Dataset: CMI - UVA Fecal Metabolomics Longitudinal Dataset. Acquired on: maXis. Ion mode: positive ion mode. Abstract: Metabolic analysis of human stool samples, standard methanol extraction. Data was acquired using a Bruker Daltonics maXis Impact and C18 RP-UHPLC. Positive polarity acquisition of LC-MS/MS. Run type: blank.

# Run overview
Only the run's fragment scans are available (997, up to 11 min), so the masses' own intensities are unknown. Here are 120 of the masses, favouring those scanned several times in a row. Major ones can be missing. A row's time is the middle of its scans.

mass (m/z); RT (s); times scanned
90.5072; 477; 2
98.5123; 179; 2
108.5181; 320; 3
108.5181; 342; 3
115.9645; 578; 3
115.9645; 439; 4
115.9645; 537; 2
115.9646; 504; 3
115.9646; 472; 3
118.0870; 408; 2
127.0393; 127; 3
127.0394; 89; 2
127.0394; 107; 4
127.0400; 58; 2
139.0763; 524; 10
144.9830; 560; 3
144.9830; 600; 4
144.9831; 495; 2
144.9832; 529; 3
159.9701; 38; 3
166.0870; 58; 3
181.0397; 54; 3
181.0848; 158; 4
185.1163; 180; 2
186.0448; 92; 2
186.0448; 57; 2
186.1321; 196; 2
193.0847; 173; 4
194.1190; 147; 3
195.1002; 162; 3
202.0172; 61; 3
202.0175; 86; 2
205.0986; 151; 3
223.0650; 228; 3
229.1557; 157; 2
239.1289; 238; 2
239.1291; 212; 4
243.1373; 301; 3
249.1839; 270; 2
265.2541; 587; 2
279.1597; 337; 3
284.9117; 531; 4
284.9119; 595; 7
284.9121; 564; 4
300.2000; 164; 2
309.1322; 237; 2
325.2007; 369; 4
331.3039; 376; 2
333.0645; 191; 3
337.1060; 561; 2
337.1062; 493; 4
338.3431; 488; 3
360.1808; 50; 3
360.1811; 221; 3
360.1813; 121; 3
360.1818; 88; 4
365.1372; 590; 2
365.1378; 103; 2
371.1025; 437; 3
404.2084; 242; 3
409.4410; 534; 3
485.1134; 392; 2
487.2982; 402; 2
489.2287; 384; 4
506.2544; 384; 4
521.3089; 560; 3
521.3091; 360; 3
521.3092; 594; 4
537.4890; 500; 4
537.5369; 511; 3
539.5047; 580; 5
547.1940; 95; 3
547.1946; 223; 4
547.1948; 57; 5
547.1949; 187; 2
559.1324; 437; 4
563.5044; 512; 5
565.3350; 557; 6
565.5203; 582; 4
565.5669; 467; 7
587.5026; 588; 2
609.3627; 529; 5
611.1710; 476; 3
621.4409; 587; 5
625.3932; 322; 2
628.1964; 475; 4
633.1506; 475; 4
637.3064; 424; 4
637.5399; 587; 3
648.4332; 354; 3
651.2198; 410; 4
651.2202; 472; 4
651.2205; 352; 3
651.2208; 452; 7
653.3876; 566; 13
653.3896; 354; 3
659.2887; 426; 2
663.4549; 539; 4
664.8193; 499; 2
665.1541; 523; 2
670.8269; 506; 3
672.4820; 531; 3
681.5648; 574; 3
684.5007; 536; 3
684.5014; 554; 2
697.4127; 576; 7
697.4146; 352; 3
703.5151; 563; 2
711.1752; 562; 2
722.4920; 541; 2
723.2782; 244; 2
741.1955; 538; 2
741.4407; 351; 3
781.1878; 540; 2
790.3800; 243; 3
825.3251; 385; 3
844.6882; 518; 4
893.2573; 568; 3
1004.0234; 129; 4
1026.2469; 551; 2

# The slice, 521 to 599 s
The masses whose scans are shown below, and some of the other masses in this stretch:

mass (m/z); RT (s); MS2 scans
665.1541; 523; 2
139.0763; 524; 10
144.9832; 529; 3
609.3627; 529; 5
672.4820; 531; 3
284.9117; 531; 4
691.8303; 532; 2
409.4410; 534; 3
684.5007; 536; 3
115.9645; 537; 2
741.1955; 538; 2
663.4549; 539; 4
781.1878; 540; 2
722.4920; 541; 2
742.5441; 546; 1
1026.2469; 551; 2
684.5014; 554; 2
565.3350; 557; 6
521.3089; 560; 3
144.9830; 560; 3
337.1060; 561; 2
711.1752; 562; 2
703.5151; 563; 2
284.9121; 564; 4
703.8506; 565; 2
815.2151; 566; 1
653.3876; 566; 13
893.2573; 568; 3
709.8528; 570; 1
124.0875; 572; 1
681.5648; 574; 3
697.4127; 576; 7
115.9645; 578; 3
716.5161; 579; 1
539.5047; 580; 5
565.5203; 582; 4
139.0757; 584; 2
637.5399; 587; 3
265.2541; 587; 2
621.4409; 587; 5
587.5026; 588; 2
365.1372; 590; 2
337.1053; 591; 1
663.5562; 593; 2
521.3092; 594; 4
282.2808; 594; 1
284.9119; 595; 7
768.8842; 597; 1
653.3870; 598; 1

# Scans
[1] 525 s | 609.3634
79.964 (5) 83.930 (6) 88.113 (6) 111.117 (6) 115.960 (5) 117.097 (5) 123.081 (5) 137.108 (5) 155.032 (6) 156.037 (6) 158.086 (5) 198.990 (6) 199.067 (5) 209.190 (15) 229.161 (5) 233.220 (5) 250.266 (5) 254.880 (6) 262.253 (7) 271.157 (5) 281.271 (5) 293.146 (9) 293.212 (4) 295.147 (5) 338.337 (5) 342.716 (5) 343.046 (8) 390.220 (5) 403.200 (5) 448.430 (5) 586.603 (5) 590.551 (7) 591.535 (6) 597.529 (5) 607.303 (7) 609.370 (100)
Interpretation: Small ions: 137.108 C8H13N2+, 111.117 C8H15+.

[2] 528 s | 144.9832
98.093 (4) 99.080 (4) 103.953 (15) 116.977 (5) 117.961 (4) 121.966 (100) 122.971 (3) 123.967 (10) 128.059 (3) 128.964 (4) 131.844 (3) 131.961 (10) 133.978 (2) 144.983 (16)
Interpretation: Reads as inorganic or metal-containing ion.

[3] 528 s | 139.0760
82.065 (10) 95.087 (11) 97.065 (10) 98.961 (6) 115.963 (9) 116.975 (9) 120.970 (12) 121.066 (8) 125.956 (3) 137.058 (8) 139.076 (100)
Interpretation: Likely formula C8H10O2 ([M+H]+, ion C8H11O2+).

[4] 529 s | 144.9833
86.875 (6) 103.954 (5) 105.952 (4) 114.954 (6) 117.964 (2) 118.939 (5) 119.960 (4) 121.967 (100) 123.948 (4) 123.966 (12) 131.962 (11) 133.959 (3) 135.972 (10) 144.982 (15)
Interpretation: Reads as inorganic or metal-containing ion.

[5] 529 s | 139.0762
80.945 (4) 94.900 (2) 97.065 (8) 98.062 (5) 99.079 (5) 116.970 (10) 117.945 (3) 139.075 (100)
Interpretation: Composition C8H11O2+; not identified further. A better scan would help confirm this.

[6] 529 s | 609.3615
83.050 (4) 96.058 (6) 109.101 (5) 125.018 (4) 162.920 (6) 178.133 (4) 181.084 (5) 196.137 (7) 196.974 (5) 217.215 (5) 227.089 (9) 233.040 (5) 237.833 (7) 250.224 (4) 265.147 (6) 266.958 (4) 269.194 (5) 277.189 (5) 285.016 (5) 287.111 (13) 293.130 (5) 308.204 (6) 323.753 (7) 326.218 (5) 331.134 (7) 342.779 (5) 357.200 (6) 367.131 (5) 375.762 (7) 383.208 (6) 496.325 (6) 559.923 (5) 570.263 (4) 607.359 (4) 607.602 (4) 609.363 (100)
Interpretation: Small ions: 109.101 C8H13+, 83.050 C5H7O+.

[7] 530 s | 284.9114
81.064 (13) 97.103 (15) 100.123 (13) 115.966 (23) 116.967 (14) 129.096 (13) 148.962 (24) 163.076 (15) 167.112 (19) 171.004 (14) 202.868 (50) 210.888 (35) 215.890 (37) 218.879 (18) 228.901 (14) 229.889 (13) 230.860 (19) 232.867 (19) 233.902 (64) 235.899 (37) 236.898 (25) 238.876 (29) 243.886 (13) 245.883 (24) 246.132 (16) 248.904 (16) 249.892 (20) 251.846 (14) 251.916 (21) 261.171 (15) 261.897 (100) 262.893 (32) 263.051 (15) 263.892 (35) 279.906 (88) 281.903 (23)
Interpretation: Reads as inorganic or metal-containing ion. A better scan would help confirm this.

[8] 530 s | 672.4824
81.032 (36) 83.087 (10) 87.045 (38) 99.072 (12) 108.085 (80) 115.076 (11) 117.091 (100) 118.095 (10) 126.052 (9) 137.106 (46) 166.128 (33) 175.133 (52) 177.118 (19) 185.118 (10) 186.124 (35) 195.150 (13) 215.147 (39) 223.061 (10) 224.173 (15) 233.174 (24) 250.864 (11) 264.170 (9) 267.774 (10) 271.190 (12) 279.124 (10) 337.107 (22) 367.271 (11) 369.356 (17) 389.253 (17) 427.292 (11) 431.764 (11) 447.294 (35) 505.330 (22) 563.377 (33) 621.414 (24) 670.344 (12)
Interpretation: Small ions: 117.091 C6H13O2+, 115.076 C6H11O2+, 87.045 C4H7O2+.

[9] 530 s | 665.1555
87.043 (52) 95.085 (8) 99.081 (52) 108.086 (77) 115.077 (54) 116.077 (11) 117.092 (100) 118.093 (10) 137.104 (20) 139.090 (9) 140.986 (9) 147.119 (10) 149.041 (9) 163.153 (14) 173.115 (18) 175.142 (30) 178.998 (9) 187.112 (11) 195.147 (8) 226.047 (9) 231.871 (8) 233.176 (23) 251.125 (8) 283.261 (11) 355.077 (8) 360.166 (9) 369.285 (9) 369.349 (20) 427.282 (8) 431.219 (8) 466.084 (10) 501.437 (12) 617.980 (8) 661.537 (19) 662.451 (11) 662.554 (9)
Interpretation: Best ion formula, uncertain: C26H33O20+. Some main peaks are unassigned, so the spectrum may be mixed.

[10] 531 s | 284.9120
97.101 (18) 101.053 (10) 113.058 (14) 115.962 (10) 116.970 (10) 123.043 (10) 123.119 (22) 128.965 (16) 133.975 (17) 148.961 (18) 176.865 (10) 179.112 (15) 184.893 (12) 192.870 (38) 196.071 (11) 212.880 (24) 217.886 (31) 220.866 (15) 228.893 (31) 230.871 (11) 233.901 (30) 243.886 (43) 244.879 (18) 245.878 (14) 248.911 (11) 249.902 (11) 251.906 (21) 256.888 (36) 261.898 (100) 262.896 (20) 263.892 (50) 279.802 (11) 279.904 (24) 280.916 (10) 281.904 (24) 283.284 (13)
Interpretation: Reads as inorganic or metal-containing ion. A better scan would help confirm this.

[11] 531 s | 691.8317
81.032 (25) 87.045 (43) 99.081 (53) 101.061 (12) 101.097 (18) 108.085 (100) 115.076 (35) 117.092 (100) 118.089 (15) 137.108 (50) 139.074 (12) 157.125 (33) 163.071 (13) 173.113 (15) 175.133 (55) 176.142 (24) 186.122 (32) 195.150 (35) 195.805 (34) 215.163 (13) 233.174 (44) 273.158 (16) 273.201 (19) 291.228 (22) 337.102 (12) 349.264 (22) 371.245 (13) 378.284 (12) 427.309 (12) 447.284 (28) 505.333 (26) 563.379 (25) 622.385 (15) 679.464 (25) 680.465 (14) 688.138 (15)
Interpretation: Small ions: 137.108 C8H13N2+, 115.076 C6H11O2+.

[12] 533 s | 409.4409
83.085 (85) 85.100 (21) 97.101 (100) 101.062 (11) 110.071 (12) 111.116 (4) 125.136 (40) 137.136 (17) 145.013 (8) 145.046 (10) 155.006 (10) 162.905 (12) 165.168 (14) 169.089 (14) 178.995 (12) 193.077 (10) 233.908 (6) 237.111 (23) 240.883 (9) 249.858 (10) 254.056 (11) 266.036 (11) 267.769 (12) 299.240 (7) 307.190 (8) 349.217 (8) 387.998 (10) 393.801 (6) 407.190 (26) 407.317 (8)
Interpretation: Best ion formula, uncertain: C28H57O+. Some main peaks are unassigned, so the spectrum may be mixed.

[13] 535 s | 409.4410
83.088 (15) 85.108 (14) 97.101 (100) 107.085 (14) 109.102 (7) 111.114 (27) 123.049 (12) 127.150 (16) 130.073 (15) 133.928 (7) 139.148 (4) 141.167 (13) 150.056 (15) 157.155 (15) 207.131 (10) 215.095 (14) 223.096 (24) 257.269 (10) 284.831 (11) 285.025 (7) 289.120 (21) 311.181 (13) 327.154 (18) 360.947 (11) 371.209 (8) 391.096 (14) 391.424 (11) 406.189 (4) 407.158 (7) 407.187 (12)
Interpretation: Best ion formula, uncertain: C28H57O+. Some main peaks are unassigned, so the spectrum may be mixed.

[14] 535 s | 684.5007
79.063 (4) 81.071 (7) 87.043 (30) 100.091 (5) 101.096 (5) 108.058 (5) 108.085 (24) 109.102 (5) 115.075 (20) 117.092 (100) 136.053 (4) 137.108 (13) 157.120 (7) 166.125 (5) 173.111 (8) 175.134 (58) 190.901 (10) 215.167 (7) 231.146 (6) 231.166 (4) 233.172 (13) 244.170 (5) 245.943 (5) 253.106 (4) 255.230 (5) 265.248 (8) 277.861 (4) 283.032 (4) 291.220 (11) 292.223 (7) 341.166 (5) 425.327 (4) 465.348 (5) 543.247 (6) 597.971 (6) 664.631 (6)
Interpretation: Small ions: 137.108 C8H13N2+, 117.092 C6H13O2+, 87.043 C4H7O2+.

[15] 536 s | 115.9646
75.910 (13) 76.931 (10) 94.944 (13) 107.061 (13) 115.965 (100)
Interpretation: Reads as inorganic or metal-containing ion. A better scan would help confirm this.

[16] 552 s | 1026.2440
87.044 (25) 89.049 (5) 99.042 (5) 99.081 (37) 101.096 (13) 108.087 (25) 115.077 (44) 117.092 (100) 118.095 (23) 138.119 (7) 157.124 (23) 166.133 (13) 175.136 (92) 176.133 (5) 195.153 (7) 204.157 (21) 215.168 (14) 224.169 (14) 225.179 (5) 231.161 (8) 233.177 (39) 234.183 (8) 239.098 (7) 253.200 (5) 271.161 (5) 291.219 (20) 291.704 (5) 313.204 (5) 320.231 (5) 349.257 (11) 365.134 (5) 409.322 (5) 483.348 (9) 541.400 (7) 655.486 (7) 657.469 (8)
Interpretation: Small ions: 117.092 C6H13O2+, 99.081 C6H11O+, 87.044 C4H7O2+.

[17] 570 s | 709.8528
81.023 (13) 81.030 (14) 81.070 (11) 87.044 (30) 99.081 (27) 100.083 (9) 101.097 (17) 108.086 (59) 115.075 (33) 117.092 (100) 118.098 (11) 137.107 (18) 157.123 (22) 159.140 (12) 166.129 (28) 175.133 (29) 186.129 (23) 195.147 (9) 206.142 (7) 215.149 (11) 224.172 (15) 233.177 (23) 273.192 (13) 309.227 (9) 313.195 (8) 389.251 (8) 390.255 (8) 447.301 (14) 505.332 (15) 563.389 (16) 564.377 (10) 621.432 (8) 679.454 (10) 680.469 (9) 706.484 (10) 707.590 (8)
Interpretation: Small ions: 157.123 C9H17O2+, 137.107 C8H13N2+, 118.098 C4H12N3O+, 117.092 C6H13O2+, 101.097 C6H13O+, 87.044 C4H7O2+, 81.070 C6H9+.

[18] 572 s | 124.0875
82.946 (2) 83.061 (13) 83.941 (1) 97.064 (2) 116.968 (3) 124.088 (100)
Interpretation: Composition C6H10N3+; not identified further.
Fragment ions: 83.061 C4H7N2+ (C2H3N lost) | 124.088 precursor

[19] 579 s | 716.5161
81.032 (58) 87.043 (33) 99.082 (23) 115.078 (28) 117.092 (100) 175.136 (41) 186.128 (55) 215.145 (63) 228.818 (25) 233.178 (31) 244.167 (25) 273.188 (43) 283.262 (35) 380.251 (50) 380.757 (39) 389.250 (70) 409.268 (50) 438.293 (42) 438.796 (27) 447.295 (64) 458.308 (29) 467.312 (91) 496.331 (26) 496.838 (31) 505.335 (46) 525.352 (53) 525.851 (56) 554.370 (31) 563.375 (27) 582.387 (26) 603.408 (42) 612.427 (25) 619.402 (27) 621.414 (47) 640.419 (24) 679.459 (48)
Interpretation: Small ions: 117.092 C6H13O2+, 87.043 C4H7O2+.

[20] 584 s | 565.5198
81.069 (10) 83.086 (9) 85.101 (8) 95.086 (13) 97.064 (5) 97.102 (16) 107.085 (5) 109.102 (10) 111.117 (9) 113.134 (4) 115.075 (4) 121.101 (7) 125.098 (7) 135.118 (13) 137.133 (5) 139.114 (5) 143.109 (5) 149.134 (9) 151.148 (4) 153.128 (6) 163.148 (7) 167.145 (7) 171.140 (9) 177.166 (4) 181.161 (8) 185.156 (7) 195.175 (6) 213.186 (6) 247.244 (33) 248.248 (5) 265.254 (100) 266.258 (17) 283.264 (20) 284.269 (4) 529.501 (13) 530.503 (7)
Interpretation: Composition C36H69O4+; not identified further.
Fragment ions: 81.069 C6H9+ | 83.086 C6H11+ | 85.101 C6H13+ | 95.086 C7H11+ | 97.064 C6H9O+ | 97.102 C7H13+ | 107.085 C8H11+ | 109.102 C8H13+ | 111.117 C8H15+ | 121.101 C9H13+ | 137.133 C10H17+ | 151.148 C11H19+ | 153.128 C10H17O+ | 163.148 C12H19+ | 195.175 C13H23O+ | 213.186 C13H25O2+ | 265.254 C18H33O+ | 283.264 C18H35O2+ | 529.501 C36H65O2+ (2 H2O lost)

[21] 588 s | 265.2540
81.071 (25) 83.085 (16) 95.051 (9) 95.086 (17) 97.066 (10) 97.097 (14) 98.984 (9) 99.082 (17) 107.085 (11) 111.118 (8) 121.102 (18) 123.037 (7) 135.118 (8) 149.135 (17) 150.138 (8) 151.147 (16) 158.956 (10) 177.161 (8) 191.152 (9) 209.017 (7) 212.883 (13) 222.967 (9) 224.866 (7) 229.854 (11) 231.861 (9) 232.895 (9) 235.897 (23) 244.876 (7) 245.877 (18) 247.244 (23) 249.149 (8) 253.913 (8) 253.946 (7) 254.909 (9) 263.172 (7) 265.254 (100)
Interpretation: Best ion formula, uncertain: C18H33O+.

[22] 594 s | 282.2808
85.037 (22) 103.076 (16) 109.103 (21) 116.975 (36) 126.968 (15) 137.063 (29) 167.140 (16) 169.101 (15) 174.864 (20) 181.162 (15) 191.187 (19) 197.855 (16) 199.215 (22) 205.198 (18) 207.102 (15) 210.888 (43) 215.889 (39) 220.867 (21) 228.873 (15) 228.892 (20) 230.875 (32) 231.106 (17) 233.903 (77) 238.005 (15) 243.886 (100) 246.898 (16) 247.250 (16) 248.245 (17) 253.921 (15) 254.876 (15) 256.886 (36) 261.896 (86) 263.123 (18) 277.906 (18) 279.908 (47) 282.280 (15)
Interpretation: Unknown.

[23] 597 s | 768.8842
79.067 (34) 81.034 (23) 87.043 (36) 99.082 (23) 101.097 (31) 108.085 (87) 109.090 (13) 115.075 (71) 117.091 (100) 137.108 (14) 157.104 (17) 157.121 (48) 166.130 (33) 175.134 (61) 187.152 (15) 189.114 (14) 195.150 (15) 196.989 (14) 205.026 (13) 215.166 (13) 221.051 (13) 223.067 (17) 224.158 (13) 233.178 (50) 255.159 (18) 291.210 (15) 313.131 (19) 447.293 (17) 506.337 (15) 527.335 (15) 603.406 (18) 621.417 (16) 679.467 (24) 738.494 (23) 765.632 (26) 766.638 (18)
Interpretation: Small ions: 137.108 C8H13N2+, 87.043 C4H7O2+, 81.034 C5H5O+.

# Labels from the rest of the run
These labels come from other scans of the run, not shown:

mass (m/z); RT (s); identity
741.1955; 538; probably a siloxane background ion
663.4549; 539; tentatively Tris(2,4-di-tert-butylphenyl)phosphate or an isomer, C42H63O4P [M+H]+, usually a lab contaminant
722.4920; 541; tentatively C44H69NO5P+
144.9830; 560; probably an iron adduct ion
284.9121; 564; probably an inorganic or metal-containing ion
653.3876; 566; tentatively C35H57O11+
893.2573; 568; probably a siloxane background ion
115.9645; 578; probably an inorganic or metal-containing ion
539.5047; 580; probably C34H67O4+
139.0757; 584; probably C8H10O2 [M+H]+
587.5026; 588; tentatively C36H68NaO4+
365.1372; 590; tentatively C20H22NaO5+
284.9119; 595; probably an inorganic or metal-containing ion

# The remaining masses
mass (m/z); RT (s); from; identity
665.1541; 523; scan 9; tentatively C26H33O20+ (the spectrum may be mixed)
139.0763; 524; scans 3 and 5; probably C8H10O2 [M+H]+
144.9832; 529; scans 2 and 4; probably an inorganic or metal-containing ion
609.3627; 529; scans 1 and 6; unknown
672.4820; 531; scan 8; unknown
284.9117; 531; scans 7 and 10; probably an inorganic or metal-containing ion
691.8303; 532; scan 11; unknown
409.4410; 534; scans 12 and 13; tentatively C28H57O+ (the spectrum may be mixed)
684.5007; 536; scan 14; unknown
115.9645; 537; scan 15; probably an inorganic or metal-containing ion
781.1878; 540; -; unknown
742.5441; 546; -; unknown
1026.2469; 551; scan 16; unknown
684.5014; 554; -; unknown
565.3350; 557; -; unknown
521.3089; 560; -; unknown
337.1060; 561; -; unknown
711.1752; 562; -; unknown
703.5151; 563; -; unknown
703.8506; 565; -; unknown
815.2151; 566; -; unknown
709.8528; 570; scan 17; unknown
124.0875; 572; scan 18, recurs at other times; C6H10N3+ (perhaps background, or a peak's tail)
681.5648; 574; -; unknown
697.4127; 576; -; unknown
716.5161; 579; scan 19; unknown
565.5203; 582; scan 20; C36H69O4+
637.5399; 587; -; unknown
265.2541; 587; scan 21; tentatively C18H33O+
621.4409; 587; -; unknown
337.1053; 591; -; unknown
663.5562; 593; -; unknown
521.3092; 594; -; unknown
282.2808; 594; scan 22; unknown
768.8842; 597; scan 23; unknown
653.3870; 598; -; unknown